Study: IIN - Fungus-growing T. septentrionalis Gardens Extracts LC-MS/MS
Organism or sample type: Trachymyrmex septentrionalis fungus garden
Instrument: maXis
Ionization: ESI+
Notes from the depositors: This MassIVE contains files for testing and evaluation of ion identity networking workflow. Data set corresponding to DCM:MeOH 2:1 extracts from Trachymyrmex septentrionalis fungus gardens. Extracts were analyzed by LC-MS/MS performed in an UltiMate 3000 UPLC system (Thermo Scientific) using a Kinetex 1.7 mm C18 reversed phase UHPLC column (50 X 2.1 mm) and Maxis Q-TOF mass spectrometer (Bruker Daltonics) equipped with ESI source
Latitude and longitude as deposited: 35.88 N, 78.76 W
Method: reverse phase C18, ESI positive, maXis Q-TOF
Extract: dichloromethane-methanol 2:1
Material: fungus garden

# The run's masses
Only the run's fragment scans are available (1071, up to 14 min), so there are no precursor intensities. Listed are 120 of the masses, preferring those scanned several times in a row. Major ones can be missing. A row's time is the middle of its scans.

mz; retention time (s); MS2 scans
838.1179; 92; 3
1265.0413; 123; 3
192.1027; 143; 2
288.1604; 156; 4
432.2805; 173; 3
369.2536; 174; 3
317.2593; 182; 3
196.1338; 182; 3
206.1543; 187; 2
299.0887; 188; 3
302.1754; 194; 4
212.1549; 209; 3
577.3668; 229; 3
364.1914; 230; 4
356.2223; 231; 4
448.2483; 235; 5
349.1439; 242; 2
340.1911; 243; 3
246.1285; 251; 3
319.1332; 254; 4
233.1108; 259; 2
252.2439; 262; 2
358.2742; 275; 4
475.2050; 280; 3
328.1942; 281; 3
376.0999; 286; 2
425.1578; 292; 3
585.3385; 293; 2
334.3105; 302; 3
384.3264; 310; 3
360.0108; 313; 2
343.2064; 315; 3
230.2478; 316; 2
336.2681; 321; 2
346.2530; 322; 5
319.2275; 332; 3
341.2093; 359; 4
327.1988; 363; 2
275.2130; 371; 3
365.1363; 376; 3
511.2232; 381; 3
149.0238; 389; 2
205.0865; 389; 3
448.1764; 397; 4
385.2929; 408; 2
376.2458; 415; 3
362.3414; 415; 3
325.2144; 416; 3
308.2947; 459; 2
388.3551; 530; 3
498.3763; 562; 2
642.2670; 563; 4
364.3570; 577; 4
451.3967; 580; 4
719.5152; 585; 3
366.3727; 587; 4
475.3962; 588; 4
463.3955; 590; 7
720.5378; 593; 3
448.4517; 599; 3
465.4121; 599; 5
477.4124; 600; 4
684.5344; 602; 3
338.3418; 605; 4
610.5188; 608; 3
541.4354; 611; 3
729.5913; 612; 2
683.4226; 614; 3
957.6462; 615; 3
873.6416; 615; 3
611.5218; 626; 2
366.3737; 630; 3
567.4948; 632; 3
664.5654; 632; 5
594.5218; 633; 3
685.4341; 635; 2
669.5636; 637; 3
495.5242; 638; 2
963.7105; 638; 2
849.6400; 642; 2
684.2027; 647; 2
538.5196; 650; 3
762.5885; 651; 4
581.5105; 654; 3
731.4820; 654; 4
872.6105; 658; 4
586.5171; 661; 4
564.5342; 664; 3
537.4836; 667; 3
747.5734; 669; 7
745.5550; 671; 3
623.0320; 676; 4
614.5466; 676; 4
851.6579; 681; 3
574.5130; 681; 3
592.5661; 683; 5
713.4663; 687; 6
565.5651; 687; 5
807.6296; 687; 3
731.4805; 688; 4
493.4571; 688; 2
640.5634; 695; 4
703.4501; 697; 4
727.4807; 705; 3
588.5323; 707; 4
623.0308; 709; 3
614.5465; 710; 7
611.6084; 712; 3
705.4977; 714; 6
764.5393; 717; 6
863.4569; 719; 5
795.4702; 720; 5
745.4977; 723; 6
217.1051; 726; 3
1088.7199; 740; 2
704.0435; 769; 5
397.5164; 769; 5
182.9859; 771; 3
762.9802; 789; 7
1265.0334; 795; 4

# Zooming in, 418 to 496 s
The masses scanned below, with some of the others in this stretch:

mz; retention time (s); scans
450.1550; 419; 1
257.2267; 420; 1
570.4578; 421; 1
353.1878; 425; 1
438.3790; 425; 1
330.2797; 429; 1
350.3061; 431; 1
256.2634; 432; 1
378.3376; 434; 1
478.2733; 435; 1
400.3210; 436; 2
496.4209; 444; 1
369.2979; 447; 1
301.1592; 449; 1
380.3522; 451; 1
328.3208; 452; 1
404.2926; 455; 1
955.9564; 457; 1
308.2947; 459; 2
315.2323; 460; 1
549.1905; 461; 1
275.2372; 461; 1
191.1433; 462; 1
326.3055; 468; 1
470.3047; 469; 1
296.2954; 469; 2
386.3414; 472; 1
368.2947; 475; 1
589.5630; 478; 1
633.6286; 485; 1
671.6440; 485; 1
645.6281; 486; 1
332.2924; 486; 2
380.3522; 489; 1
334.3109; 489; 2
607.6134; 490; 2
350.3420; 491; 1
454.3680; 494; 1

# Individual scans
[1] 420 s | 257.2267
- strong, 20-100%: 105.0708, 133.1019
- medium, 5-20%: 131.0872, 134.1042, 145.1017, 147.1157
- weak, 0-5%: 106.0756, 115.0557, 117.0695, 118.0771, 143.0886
The ion is C19H29+. (p = 1.00).
Peaks: 105.0708: C8H9+; 133.1019: C10H13+; 145.1017: C11H13+; 147.1157: C11H15+

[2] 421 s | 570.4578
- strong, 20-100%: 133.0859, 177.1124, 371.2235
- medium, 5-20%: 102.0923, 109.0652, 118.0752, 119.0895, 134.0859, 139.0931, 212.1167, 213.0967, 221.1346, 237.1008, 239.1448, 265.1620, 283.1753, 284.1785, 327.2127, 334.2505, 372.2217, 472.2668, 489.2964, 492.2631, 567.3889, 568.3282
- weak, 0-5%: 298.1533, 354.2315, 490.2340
Tentative composition C29H64NO9+. (p = 0.57).
Peaks: 109.0652: C7H9O+; 133.0859: C6H13O3+; 177.1124: C8H17O4+; 213.0967: C7H17O7+; 239.1448: C17H19O+; 283.1753: C12H27O7+; 372.2217: C15H34NO9+
Ranked candidates for C29H60O9 [M+NH4]+: CCCCCCCCCCCCCOCCOCCOCCOCCOCCOCCOCCOCCO, p=15%; CC(C)CCCCCCCCCCOCCOCCOCCOCCOCCOCCOCCOCCO, p=5%; not listed, p=80%

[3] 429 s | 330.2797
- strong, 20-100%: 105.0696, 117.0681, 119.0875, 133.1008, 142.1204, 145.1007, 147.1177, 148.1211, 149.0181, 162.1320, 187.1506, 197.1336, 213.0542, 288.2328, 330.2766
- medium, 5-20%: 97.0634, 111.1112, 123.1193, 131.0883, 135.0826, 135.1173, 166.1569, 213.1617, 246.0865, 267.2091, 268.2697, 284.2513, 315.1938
Tentative composition C22H36NO+. Much of the strong signal is not assigned to this ion.

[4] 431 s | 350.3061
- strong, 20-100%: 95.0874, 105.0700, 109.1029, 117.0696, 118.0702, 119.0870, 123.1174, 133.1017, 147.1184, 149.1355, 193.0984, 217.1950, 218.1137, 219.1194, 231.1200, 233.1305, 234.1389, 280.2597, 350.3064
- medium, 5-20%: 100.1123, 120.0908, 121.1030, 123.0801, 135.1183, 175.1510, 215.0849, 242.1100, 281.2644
The ion is C22H40NO2+. Much of the strong signal is not assigned to this ion.

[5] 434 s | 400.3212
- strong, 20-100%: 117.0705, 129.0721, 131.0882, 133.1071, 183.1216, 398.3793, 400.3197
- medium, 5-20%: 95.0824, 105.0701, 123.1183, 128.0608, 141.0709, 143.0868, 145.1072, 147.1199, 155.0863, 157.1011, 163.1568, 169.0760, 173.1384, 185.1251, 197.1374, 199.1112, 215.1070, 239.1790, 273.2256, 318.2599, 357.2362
Fragments with one fitting formula: 173.1384 C7H17N4O+, 157.1011 C12H13+, 155.0863 C12H11+, 145.1072 C5H13N4O+, 141.0709 C11H9+, 117.0705 C9H9+, 105.0701 C8H9+. Formula: undetermined. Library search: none.

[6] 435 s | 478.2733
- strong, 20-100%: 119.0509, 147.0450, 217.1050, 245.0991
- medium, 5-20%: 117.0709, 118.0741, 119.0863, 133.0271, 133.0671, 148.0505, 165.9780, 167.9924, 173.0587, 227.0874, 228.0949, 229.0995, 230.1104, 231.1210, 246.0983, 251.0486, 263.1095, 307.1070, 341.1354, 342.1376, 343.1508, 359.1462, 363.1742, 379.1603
Fragments with one fitting formula: 119.0863 C9H11+, 117.0709 C9H9+. Formula: undetermined. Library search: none.

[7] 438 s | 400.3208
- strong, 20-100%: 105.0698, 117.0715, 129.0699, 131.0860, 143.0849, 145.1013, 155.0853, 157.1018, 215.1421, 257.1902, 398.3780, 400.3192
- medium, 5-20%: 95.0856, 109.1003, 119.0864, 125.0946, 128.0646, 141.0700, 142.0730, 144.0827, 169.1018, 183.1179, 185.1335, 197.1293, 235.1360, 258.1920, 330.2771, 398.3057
Tentative composition C26H42NO2+. (p = 0.57).
Peaks: 95.0856: C7H11+; 105.0698: C8H9+; 109.1003: C8H13+; 119.0864: C9H11+; 129.0699: C10H9+; 131.0860: C10H11+; 141.0700: C11H9+; 143.0849: C11H11+; 145.1013: C11H13+; 155.0853: C12H11+; 157.1018: C12H13+; 169.1018: C13H13+; 183.1179: C14H15+; 185.1335: C14H17+; 215.1421: C15H19O+; 257.1902: C18H25O+; 330.2771: C22H36NO+ (C4H6O lost); 400.3192: C26H42NO2+ (precursor)
Ranked candidates for C26H41NO2 [M+H]+: CC(C1C(O)CC2(C)C3CCC4C(C)(C)C(=O)C=CC45CC35CCC12C)N(C)C, p=13%; not listed, p=87%

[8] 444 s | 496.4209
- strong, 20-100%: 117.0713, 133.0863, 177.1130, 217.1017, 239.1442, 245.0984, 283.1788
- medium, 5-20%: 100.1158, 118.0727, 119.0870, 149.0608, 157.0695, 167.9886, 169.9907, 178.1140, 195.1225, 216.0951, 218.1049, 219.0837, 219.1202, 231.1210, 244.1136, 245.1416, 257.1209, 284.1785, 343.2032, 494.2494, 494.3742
Tentative composition C26H58NO7+.

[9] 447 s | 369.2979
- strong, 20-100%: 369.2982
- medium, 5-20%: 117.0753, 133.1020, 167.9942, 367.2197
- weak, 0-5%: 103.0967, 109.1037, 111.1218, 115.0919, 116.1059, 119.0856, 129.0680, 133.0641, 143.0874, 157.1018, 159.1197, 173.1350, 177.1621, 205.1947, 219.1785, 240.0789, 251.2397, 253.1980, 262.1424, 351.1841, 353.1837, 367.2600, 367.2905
Fragments with one fitting formula: 157.1018 C12H13+, 133.1020 C10H13+, 119.0856 C9H11+, 103.0967 C3H11N4+. Formula: undetermined. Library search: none.

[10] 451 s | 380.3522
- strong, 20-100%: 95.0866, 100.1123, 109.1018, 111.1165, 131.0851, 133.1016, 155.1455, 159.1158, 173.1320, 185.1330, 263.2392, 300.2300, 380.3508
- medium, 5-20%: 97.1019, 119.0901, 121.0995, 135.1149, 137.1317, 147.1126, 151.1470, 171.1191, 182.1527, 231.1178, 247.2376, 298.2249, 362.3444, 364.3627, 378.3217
Tentative composition C24H46NO2+. (p = 0.66).
Peaks: 95.0866: C7H11+; 97.1019: C7H13+; 100.1123: C6H14N+; 109.1018: C8H13+; 111.1165: C8H15+; 131.0851: C10H11+; 133.1016: C10H13+; 137.1317: C10H17+; 151.1470: C11H19+; 159.1158: C12H15+; 173.1320: C13H17+; 182.1527: C11H20NO+; 185.1330: C14H17+; 362.3444: C24H44NO+ (H2O lost); 380.3508: C24H46NO2+ (precursor)

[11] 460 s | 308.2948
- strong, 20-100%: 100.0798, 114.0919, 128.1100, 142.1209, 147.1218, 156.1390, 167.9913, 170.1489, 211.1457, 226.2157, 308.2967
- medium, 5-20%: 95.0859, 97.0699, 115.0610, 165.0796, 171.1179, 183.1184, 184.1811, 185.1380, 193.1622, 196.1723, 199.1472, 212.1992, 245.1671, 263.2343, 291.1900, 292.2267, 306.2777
Tentative composition C20H38NO+. Much of the strong signal is not assigned to this ion.

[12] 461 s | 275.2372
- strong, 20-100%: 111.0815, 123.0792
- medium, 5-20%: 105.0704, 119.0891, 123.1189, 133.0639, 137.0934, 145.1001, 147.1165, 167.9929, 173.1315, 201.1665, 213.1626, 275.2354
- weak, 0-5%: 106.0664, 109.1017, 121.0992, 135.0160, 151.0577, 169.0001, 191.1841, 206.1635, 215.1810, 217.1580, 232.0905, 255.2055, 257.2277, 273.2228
The ion is C19H31O+. (p = 0.96).
Peaks: 105.0704: C8H9+; 111.0815: C7H11O+; 123.0792: C8H11O+; 133.0639: C9H9O+; 145.1001: C11H13+; 147.1165: C11H15+; 173.1315: C13H17+; 213.1626: C16H21+; 257.2277: C19H29+ (H2O lost); 275.2354: C19H31O+ (precursor)

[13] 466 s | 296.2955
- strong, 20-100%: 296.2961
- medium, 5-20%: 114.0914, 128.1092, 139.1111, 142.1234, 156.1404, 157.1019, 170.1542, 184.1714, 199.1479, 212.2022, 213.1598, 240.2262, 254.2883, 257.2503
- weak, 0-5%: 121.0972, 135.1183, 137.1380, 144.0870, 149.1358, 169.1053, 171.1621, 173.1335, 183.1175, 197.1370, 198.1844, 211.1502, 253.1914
[M+H]+ of C19H37NO; a weak lead is amylamine-C14:1, CCCCC=CCCCCCCCC(=O)NCCCCC or something close to it.

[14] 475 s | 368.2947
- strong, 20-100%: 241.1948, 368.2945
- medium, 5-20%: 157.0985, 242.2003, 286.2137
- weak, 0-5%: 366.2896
The ion is C25H38NO+. (p = 1.00).
Peaks: 241.1948: C18H25+

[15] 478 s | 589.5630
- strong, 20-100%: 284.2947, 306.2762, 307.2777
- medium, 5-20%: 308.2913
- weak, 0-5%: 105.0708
Tentative composition C36H74N2NaO2+. (p = 0.68).
Peaks: 105.0708: C8H9+; 284.2947: C18H38NO+; 306.2762: C18H37NNaO+; 308.2913: C18H39NNaO+

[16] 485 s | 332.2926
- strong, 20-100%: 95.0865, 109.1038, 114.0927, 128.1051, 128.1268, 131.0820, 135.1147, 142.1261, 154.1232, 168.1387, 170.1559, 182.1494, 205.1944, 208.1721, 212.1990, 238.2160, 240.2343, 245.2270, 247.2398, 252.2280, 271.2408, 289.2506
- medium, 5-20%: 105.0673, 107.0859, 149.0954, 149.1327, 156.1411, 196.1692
Fragments with one fitting formula: 149.1327 C11H17+, 107.0859 C8H11+, 95.0865 C7H11+. Formula: undetermined. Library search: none.

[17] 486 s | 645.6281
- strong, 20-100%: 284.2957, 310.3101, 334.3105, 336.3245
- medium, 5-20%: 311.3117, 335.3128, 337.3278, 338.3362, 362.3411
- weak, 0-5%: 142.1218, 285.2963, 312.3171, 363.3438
Ranked ion formulas (unconfirmed): C42H81N2O2+, score 0.73. Under C42H81N2O2+: peaks explained: 362.3411 C24H44NO+, 336.3245 C22H42NO+, 334.3105 C22H40NO+, 310.3101 C20H40NO+, 284.2957 C18H38NO+. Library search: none.

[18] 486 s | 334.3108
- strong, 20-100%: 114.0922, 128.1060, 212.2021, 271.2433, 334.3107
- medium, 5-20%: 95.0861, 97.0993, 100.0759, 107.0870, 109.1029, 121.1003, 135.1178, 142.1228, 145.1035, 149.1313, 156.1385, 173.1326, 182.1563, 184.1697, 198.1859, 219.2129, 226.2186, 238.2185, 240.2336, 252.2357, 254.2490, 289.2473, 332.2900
The ion is C22H40NO+. (p = 0.97).
Peaks: 95.0861: C7H11+; 100.0759: C5H10NO+; 114.0922: C6H12NO+; 121.1003: C9H13+; 128.1060: C7H14NO+; 135.1178: C10H15+; 142.1228: C8H16NO+; 149.1313: C11H17+; 156.1385: C9H18NO+; 173.1326: C13H17+; 184.1697: C11H22NO+; 198.1859: C12H24NO+; 212.2021: C13H26NO+; 240.2336: C15H30NO+ (C7H10 lost); 254.2490: C16H32NO+ (C6H8 lost); 271.2433: C20H31+; 334.3107: C22H40NO+ (precursor)

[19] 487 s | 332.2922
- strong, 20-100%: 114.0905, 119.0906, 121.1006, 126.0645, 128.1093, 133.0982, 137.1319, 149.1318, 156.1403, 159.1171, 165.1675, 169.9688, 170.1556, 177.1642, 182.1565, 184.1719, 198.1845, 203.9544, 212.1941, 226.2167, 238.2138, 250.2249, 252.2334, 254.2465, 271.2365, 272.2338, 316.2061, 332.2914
Tentative composition C20H39NNaO+. This ion alone may not settle the call. Much of the strong signal is not assigned to this ion.

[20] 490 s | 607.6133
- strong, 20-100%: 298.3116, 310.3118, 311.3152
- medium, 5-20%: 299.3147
Ranked ion formulas (unconfirmed): C39H79N2O2+, score 0.30. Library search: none.

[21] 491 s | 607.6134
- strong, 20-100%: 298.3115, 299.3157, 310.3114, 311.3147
Ranked ion formulas (unconfirmed): C39H79N2O2+, score 0.30. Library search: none.

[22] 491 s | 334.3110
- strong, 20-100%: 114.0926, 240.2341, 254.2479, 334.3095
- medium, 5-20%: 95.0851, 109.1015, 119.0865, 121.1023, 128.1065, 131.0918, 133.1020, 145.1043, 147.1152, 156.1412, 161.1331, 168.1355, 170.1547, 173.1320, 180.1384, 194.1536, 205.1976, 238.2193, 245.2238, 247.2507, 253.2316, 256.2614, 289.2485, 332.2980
Tentative composition C22H40NO+.

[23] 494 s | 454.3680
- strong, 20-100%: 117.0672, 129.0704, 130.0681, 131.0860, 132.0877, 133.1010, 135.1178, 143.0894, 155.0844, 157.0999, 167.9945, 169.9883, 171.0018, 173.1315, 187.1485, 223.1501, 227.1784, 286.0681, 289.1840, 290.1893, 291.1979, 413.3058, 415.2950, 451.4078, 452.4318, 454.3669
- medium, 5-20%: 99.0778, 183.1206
Tentative composition C30H48NO2+. Much of the strong signal is not assigned to this ion.

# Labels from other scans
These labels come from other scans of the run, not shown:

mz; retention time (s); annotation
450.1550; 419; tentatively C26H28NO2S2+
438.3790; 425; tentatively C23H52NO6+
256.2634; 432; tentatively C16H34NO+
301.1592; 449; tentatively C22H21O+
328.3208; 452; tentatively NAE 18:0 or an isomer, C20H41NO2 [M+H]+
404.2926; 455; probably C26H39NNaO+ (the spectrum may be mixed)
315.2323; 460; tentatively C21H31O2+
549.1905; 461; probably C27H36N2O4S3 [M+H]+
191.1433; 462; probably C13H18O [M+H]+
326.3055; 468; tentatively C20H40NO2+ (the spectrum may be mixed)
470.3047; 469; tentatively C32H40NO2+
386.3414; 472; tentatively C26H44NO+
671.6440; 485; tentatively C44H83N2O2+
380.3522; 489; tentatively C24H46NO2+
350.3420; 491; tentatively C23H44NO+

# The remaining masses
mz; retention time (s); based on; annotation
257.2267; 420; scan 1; C19H29+
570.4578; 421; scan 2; tentatively C29H64NO9+
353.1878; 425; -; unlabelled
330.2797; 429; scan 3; tentatively C22H36NO+ (the spectrum may be mixed)
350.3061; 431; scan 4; probably C22H40NO2+ (the spectrum may be mixed)
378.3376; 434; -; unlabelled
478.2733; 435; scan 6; unlabelled
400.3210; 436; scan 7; tentatively C26H42NO2+
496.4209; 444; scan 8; tentatively C26H58NO7+
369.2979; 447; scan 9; unlabelled
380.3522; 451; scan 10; tentatively C24H46NO2+
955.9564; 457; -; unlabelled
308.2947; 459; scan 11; tentatively C20H38NO+ (the spectrum may be mixed)
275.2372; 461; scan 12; C19H31O+
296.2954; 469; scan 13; tentatively amylamine-C14:1 or an isomer, C19H37NO [M+H]+
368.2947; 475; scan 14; C25H38NO+
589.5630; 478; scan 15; tentatively C36H74N2NaO2+
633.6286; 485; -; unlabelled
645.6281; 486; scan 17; unlabelled
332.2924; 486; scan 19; tentatively C20H39NNaO+ (the spectrum may be mixed)
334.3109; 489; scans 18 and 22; C22H40NO+
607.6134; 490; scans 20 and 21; unlabelled
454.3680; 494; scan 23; tentatively C30H48NO2+ (the spectrum may be mixed)